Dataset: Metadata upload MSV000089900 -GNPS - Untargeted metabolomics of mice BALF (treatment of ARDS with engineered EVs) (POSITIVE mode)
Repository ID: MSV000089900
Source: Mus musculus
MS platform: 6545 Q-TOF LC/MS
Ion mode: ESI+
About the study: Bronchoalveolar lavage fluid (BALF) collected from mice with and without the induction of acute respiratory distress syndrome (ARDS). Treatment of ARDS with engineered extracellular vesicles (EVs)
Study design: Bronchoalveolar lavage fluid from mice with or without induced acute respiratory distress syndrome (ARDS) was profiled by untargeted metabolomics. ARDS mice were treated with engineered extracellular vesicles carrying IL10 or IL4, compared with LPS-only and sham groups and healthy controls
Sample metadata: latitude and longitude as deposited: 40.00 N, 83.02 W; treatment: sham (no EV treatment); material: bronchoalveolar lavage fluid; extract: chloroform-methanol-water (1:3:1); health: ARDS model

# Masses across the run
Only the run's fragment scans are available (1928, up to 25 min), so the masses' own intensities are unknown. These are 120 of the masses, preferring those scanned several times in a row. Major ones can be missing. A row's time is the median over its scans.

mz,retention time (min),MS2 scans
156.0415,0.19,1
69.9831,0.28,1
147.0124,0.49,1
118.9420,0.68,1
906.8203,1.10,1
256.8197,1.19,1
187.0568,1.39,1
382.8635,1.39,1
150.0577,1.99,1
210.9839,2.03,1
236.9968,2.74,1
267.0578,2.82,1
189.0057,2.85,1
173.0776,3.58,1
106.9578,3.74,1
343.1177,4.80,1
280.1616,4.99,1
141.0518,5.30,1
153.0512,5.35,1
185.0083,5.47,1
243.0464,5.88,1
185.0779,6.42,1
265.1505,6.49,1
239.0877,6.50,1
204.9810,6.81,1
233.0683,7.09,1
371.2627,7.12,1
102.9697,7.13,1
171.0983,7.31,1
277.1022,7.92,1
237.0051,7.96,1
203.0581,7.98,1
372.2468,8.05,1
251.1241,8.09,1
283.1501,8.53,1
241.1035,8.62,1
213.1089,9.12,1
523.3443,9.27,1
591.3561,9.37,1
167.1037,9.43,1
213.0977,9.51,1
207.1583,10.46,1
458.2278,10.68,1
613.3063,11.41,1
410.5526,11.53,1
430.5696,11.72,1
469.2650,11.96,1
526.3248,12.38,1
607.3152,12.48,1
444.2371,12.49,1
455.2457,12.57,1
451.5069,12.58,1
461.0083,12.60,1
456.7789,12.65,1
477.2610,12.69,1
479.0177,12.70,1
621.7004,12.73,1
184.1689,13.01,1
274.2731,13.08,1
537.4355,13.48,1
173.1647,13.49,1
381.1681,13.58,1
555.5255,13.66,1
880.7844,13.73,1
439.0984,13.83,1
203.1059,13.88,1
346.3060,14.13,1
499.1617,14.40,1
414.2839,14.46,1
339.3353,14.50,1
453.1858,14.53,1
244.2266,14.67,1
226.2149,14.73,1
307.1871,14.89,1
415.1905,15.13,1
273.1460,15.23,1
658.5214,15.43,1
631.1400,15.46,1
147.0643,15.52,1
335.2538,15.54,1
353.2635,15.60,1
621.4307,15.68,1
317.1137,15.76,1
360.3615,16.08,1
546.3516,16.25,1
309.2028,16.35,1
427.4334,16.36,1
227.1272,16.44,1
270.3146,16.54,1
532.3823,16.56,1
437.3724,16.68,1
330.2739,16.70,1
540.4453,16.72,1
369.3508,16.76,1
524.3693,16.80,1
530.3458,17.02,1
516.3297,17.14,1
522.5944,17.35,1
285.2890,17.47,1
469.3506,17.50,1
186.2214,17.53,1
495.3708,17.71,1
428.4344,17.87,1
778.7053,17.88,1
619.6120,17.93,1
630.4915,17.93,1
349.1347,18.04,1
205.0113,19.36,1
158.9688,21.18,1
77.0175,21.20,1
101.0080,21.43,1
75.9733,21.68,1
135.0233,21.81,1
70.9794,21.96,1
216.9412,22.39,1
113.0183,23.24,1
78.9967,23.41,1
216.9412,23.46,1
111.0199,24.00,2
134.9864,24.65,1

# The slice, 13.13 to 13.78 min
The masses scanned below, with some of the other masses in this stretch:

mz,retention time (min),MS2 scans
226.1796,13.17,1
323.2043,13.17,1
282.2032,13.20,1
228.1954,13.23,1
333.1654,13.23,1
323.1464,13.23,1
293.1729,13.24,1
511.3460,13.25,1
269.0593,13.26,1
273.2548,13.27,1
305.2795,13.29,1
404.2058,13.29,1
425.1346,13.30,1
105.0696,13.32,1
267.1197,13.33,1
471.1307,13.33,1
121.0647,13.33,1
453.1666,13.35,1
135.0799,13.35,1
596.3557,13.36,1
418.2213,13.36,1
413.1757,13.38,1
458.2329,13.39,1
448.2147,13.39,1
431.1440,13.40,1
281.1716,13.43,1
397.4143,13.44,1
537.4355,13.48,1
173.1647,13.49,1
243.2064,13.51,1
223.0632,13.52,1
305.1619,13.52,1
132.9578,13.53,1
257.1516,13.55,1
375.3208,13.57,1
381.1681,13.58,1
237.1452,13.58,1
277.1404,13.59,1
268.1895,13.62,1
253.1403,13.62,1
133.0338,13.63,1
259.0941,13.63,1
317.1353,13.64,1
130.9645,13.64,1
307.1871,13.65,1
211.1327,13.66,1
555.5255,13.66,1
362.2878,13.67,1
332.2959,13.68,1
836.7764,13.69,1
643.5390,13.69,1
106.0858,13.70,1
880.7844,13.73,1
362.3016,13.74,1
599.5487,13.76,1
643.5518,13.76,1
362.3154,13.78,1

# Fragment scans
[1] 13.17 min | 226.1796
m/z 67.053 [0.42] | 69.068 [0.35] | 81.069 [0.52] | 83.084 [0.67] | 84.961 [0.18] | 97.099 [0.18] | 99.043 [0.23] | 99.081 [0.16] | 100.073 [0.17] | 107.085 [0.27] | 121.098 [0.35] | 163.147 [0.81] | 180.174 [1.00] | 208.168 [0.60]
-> The ion is C13H24NO2+.
Annotated peaks:
  208.168 C13H22NO+ (H2O lost)
  180.174 C12H22N+ (CH2O2 lost)
  163.147 C12H19+ (CH5NO2 lost)
  107.085 C8H11+
  99.081 C6H11O+
  99.043 C5H7O2+
  83.084 C6H11+
  81.069 C6H9+
  67.053 C5H7+

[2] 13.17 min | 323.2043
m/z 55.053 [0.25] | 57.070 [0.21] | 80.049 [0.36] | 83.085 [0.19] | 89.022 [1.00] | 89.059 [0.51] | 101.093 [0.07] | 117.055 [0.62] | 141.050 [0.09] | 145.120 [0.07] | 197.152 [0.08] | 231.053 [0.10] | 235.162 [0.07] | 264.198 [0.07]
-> Best ion formula, uncertain: C15H31O7+.
Candidates for C15H30O7 [M+H]+, with the chance of each:
  2-[2-[2-(2-butoxyethoxy)ethoxy]ethoxy]ethyl ethyl carbonate, CCCCOCCOCCOCCOCCOC(=O)OCC, p=21%
  CC(C)(C)OC(=O)CCOCCOCCOCCOCCO, p=12%
  CCCCOCCOCCOCCOCCOCC(=O)OC, p=5%
  2-butoxyethyl 2-[2-(2-ethoxyethoxy)ethoxy]ethyl carbonate, CCCCOCCOC(=O)OCCOCCOCCOCC, p=4%
  butyl 2-[2-[2-(2-ethoxyethoxy)ethoxy]ethoxy]ethyl carbonate, CCCCOC(=O)OCCOCCOCCOCCOCC, p=3%
  other, p=55%
Annotated peaks:
  197.152 C12H21O2+
  117.055 C5H9O3+
  89.059 C4H9O2+
  89.022 C3H5O3+
  83.085 C6H11+
  57.070 C4H9+
  55.053 C4H7+

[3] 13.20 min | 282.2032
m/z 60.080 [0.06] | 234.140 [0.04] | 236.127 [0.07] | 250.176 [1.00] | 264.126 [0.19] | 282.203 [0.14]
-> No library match. No formula scored well. Losses from the precursor: CH4O to 250.176.

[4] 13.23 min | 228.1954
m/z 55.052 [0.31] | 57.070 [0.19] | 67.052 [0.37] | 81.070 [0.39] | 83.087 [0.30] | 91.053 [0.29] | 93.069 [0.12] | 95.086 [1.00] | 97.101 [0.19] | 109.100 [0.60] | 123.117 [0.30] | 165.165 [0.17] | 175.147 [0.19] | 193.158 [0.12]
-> The ion is C13H26NO2+.
Annotated peaks:
  193.158 C13H21O+ (H2O + NH3 lost)
  175.147 C13H19+ (2 H2O + NH3 lost)
  123.117 C9H15+
  109.100 C8H13+
  97.101 C7H13+
  95.086 C7H11+
  93.069 C7H9+
  91.053 C7H7+
  81.070 C6H9+
  57.070 C4H9+

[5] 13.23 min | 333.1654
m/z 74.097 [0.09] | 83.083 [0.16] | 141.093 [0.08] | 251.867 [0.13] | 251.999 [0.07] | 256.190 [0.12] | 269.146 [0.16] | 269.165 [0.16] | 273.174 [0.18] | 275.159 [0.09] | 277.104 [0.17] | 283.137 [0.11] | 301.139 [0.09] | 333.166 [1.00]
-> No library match. No formula scored well. Losses from the precursor: CH4O to 301.139, C4H8 to 277.104.

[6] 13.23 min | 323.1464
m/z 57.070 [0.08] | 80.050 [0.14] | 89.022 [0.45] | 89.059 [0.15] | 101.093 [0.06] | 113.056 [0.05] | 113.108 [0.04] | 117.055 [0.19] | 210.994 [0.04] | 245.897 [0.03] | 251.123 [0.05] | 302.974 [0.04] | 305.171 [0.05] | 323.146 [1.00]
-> Best ion formula, uncertain: C17H23O6+. The call may need more than this one scan.
Annotated peaks:
  323.146 C17H23O6+ (precursor)
  117.055 C5H9O3+
  89.059 C4H9O2+
  89.022 C3H5O3+
  57.070 C4H9+

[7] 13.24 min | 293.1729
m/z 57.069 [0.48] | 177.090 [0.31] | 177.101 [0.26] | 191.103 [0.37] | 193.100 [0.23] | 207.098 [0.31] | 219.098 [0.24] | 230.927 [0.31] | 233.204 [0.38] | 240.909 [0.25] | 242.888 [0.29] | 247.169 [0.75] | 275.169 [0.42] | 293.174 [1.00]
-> Best ion formula, uncertain: C17H25O4+. Much of the strong signal is not assigned to this ion.

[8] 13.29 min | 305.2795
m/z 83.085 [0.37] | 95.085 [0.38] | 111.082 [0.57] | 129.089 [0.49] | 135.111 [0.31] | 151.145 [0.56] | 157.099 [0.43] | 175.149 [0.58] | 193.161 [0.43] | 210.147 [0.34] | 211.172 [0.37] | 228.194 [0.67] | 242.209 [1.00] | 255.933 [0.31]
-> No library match. No formula scored well.

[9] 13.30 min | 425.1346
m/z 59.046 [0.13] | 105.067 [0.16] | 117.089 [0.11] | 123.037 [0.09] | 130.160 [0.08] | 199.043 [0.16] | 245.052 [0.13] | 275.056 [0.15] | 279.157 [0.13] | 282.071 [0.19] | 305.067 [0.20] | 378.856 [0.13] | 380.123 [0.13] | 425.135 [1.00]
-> The ion is C22H26KO6+. This ion alone may not settle the call.

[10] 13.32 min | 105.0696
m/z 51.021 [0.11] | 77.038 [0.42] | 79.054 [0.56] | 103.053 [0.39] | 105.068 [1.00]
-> The ion is C8H9+.
Annotated peaks:
  79.054 C6H7+ (C2H2 lost)
  77.038 C6H5+ (C2H4 lost)

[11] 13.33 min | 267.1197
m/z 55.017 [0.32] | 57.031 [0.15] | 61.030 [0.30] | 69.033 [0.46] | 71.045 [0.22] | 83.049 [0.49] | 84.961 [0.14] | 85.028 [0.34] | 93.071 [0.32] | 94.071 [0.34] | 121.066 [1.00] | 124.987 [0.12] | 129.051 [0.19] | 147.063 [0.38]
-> Best ion formula, uncertain: C14H19O5+. A better scan would help confirm this.

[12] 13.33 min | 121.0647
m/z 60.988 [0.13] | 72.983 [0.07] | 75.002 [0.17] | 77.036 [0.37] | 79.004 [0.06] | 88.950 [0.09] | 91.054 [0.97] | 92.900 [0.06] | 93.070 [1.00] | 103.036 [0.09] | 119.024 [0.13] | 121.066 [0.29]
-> Best ion formula, uncertain: C8H9O+. A better scan would help confirm this.
Annotated peaks:
  93.070 C7H9+ (CO lost)
  91.054 C7H7+ (CH2O lost)

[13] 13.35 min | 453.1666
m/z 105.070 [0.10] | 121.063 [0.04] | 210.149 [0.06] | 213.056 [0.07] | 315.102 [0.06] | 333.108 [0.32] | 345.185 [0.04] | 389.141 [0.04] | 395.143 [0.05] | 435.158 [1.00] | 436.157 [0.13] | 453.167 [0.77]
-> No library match. Tentative formulas, best first: C21H29N2O7S+ 0.44. Losses from the precursor: H2O to 435.158.

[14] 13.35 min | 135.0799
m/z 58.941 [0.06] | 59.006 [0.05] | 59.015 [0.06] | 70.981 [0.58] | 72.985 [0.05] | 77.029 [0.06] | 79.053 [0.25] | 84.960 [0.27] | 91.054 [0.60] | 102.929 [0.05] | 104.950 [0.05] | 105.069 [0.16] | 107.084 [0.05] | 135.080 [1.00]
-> C9H11O+; most likely C9H10O as [M+H]+. No structure assigned.
Annotated peaks:
  135.080 C9H11O+ (precursor)
  107.084 C8H11+ (CO lost)
  105.069 C8H9+ (CH2O lost)
  91.054 C7H7+ (C2H4O lost)
  79.053 C6H7+ (C3H4O lost)

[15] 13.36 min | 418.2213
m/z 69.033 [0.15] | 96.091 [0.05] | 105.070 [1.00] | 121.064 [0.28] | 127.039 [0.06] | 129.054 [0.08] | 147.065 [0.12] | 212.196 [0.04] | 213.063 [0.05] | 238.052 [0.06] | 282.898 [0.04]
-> Best ion formula, uncertain: C23H32NO6+. A better scan would help confirm this.
Annotated peaks:
  147.065 C6H11O4+
  129.054 C6H9O3+
  121.064 C8H9O+
  105.070 C8H9+
  69.033 C4H5O+

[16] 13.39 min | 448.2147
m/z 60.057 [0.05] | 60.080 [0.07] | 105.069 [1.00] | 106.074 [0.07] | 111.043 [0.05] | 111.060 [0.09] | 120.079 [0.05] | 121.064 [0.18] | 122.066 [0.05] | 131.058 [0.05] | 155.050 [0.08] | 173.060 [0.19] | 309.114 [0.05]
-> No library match. No formula scored well.

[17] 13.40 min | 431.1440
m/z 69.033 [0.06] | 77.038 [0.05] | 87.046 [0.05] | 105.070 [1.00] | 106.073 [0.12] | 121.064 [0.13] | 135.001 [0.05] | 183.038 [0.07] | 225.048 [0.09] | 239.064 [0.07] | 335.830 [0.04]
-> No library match. Tentative formulas, best first: C21H23N2O8+ 0.42.

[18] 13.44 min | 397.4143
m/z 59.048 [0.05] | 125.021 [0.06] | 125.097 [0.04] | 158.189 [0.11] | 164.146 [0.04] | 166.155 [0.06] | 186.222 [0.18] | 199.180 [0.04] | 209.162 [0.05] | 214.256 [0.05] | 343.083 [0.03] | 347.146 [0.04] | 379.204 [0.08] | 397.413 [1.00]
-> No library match. No formula scored well.

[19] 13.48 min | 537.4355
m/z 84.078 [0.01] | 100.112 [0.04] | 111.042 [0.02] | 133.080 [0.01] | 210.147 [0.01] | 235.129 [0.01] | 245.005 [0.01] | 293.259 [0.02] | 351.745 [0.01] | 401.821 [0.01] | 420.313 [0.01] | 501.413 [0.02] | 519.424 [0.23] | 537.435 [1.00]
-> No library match. Tentative formulas, best first: C30H57N4O4+ 0.19. Losses from the precursor: H2O to 519.424.

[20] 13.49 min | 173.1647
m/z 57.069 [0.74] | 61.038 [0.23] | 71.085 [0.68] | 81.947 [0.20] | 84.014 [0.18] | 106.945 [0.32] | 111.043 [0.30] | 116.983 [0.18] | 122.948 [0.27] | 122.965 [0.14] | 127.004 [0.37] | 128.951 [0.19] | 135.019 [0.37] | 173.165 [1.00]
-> Best ion formula, uncertain: C9H21N2O+. Much of the strong signal is not assigned to this ion.

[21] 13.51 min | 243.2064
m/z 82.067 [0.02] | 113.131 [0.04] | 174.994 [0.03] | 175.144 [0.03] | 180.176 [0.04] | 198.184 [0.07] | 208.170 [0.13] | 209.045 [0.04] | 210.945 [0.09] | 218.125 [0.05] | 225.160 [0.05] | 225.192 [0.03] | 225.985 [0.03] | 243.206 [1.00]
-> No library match. No formula scored well. Losses from the precursor: H2O + NH3 to 208.170, CH3NO to 198.184, C5H8 to 175.144.

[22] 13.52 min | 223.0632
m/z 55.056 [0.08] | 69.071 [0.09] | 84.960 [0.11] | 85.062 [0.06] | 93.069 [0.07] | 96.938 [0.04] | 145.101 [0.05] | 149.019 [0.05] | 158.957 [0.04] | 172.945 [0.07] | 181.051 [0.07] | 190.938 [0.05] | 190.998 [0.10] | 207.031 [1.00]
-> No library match. No formula scored well.

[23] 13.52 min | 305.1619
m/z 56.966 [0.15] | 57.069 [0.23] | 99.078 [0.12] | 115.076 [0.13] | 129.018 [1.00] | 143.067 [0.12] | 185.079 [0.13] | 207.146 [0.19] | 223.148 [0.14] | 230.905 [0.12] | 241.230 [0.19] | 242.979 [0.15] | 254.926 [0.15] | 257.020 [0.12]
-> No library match. No formula scored well.

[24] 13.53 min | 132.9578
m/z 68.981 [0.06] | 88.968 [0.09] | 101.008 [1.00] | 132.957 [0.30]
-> Likely inorganic or metal-containing ion. A better scan would help confirm this.

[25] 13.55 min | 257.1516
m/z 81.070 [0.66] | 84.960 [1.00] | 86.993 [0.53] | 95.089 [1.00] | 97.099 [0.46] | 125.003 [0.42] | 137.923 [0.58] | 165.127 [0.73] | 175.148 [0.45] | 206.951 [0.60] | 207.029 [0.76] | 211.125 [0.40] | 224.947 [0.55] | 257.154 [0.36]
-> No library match. No formula scored well.

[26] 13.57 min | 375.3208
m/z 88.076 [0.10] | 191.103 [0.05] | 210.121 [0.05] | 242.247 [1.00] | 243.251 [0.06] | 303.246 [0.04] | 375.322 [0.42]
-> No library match. Tentative formulas, best first: C20H43N2O4+ 0.13.

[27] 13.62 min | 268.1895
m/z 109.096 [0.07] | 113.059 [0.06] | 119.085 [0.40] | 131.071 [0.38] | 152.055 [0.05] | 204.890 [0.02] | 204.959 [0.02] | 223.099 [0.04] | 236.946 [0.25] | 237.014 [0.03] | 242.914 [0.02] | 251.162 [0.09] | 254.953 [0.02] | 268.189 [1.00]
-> The ion is C15H26NO3+.

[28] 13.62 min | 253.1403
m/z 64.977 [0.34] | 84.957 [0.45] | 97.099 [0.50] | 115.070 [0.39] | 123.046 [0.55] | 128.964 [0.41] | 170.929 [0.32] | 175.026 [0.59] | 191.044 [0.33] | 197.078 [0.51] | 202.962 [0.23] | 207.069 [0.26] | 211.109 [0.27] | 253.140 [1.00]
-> Best ion formula, uncertain: C12H22NaO4+. The call may need more than this one scan. Much of the strong signal is not assigned to this ion.

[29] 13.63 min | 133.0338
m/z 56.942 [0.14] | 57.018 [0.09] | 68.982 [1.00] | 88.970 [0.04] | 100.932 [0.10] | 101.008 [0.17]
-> Probably not a sample metabolite as such: magnesium adduct ion, MgC3H9O4+.

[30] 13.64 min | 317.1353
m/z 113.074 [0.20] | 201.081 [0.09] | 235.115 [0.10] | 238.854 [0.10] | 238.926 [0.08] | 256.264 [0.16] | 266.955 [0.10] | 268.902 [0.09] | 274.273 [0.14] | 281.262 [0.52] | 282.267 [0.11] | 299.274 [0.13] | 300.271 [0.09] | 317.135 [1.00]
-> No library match. No formula scored well.

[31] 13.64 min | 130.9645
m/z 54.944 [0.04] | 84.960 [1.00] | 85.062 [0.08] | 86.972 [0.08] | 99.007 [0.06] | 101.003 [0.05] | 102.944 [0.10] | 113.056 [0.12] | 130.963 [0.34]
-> Likely inorganic or metal-containing ion. A better scan would help confirm this.

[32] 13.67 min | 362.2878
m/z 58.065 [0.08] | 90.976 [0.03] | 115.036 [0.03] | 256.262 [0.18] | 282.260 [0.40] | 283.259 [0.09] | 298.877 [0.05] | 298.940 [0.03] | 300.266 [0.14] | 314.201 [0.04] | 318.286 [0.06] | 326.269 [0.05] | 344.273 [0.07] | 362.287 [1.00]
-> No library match. No formula scored well.

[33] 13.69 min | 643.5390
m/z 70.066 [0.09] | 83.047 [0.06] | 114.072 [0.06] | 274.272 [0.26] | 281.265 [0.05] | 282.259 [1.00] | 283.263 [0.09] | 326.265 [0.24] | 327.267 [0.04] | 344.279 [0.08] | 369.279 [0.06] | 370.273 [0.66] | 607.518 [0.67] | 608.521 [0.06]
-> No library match. No formula scored well. Losses from the precursor: 2 H2O to 607.518.

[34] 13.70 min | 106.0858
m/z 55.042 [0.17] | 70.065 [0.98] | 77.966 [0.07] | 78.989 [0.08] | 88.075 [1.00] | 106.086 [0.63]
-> Diethanolamine, OCCNCCO; C4H11NO2, [M+H]+. No standard was run.
Candidates for C4H11NO2 [M+H]+, with the chance of each:
  Diethanolamine, OCCNCCO, p=94%
  other, p=6%
Annotated peaks:
  106.086 C4H12NO2+ (precursor)
  88.075 C4H10NO+ (H2O lost)
  70.065 C4H8N+ (2 H2O lost)

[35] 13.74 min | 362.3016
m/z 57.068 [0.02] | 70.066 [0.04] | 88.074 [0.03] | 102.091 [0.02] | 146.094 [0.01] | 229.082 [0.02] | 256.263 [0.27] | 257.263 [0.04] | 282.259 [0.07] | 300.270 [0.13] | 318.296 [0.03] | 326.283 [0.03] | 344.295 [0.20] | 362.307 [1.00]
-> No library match. No formula scored well.

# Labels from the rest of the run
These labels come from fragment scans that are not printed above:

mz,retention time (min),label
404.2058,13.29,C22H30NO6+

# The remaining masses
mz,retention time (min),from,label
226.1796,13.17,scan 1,C13H24NO2+
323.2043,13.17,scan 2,tentatively C15H31O7+
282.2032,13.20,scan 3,no label
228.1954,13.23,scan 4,C13H26NO2+
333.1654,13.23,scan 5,no label
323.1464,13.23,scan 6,tentatively C17H23O6+
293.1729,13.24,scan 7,tentatively C17H25O4+ (the spectrum may be mixed)
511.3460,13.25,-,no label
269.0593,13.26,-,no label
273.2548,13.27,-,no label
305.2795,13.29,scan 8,no label
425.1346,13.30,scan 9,probably C22H26KO6+
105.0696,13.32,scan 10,C8H9+
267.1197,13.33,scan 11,tentatively C14H19O5+
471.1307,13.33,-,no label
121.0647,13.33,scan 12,tentatively C8H9O+
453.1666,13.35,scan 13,no label
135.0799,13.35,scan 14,probably C9H10O [M+H]+
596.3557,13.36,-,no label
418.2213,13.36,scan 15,tentatively C23H32NO6+
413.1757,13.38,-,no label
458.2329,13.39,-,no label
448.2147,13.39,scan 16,no label
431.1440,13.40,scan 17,no label
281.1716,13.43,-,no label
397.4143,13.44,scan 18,no label
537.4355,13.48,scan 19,no label
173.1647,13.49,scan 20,tentatively C9H21N2O+ (the spectrum may be mixed)
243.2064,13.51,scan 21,no label
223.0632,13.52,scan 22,no label
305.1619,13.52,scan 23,no label
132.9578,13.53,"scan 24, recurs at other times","probably an inorganic or metal-containing ion (perhaps background, or a peak's tail)"
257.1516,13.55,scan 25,no label
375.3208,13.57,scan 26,no label
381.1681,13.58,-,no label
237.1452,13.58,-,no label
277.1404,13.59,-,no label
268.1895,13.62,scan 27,probably C15H26NO3+
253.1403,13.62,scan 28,tentatively C12H22NaO4+ (the spectrum may be mixed)
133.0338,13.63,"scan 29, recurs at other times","probably a magnesium adduct ion (perhaps background, or a peak's tail)"
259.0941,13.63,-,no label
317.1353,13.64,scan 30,no label
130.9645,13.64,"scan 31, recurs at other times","probably an inorganic or metal-containing ion (perhaps background, or a peak's tail)"
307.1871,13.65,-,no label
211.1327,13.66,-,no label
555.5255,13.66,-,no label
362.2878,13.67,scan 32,no label
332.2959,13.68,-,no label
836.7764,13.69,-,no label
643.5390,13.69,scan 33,no label
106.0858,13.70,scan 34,"Diethanolamine, C4H11NO2 [M+H]+, usually a lab contaminant"
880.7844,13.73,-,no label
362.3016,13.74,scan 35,no label
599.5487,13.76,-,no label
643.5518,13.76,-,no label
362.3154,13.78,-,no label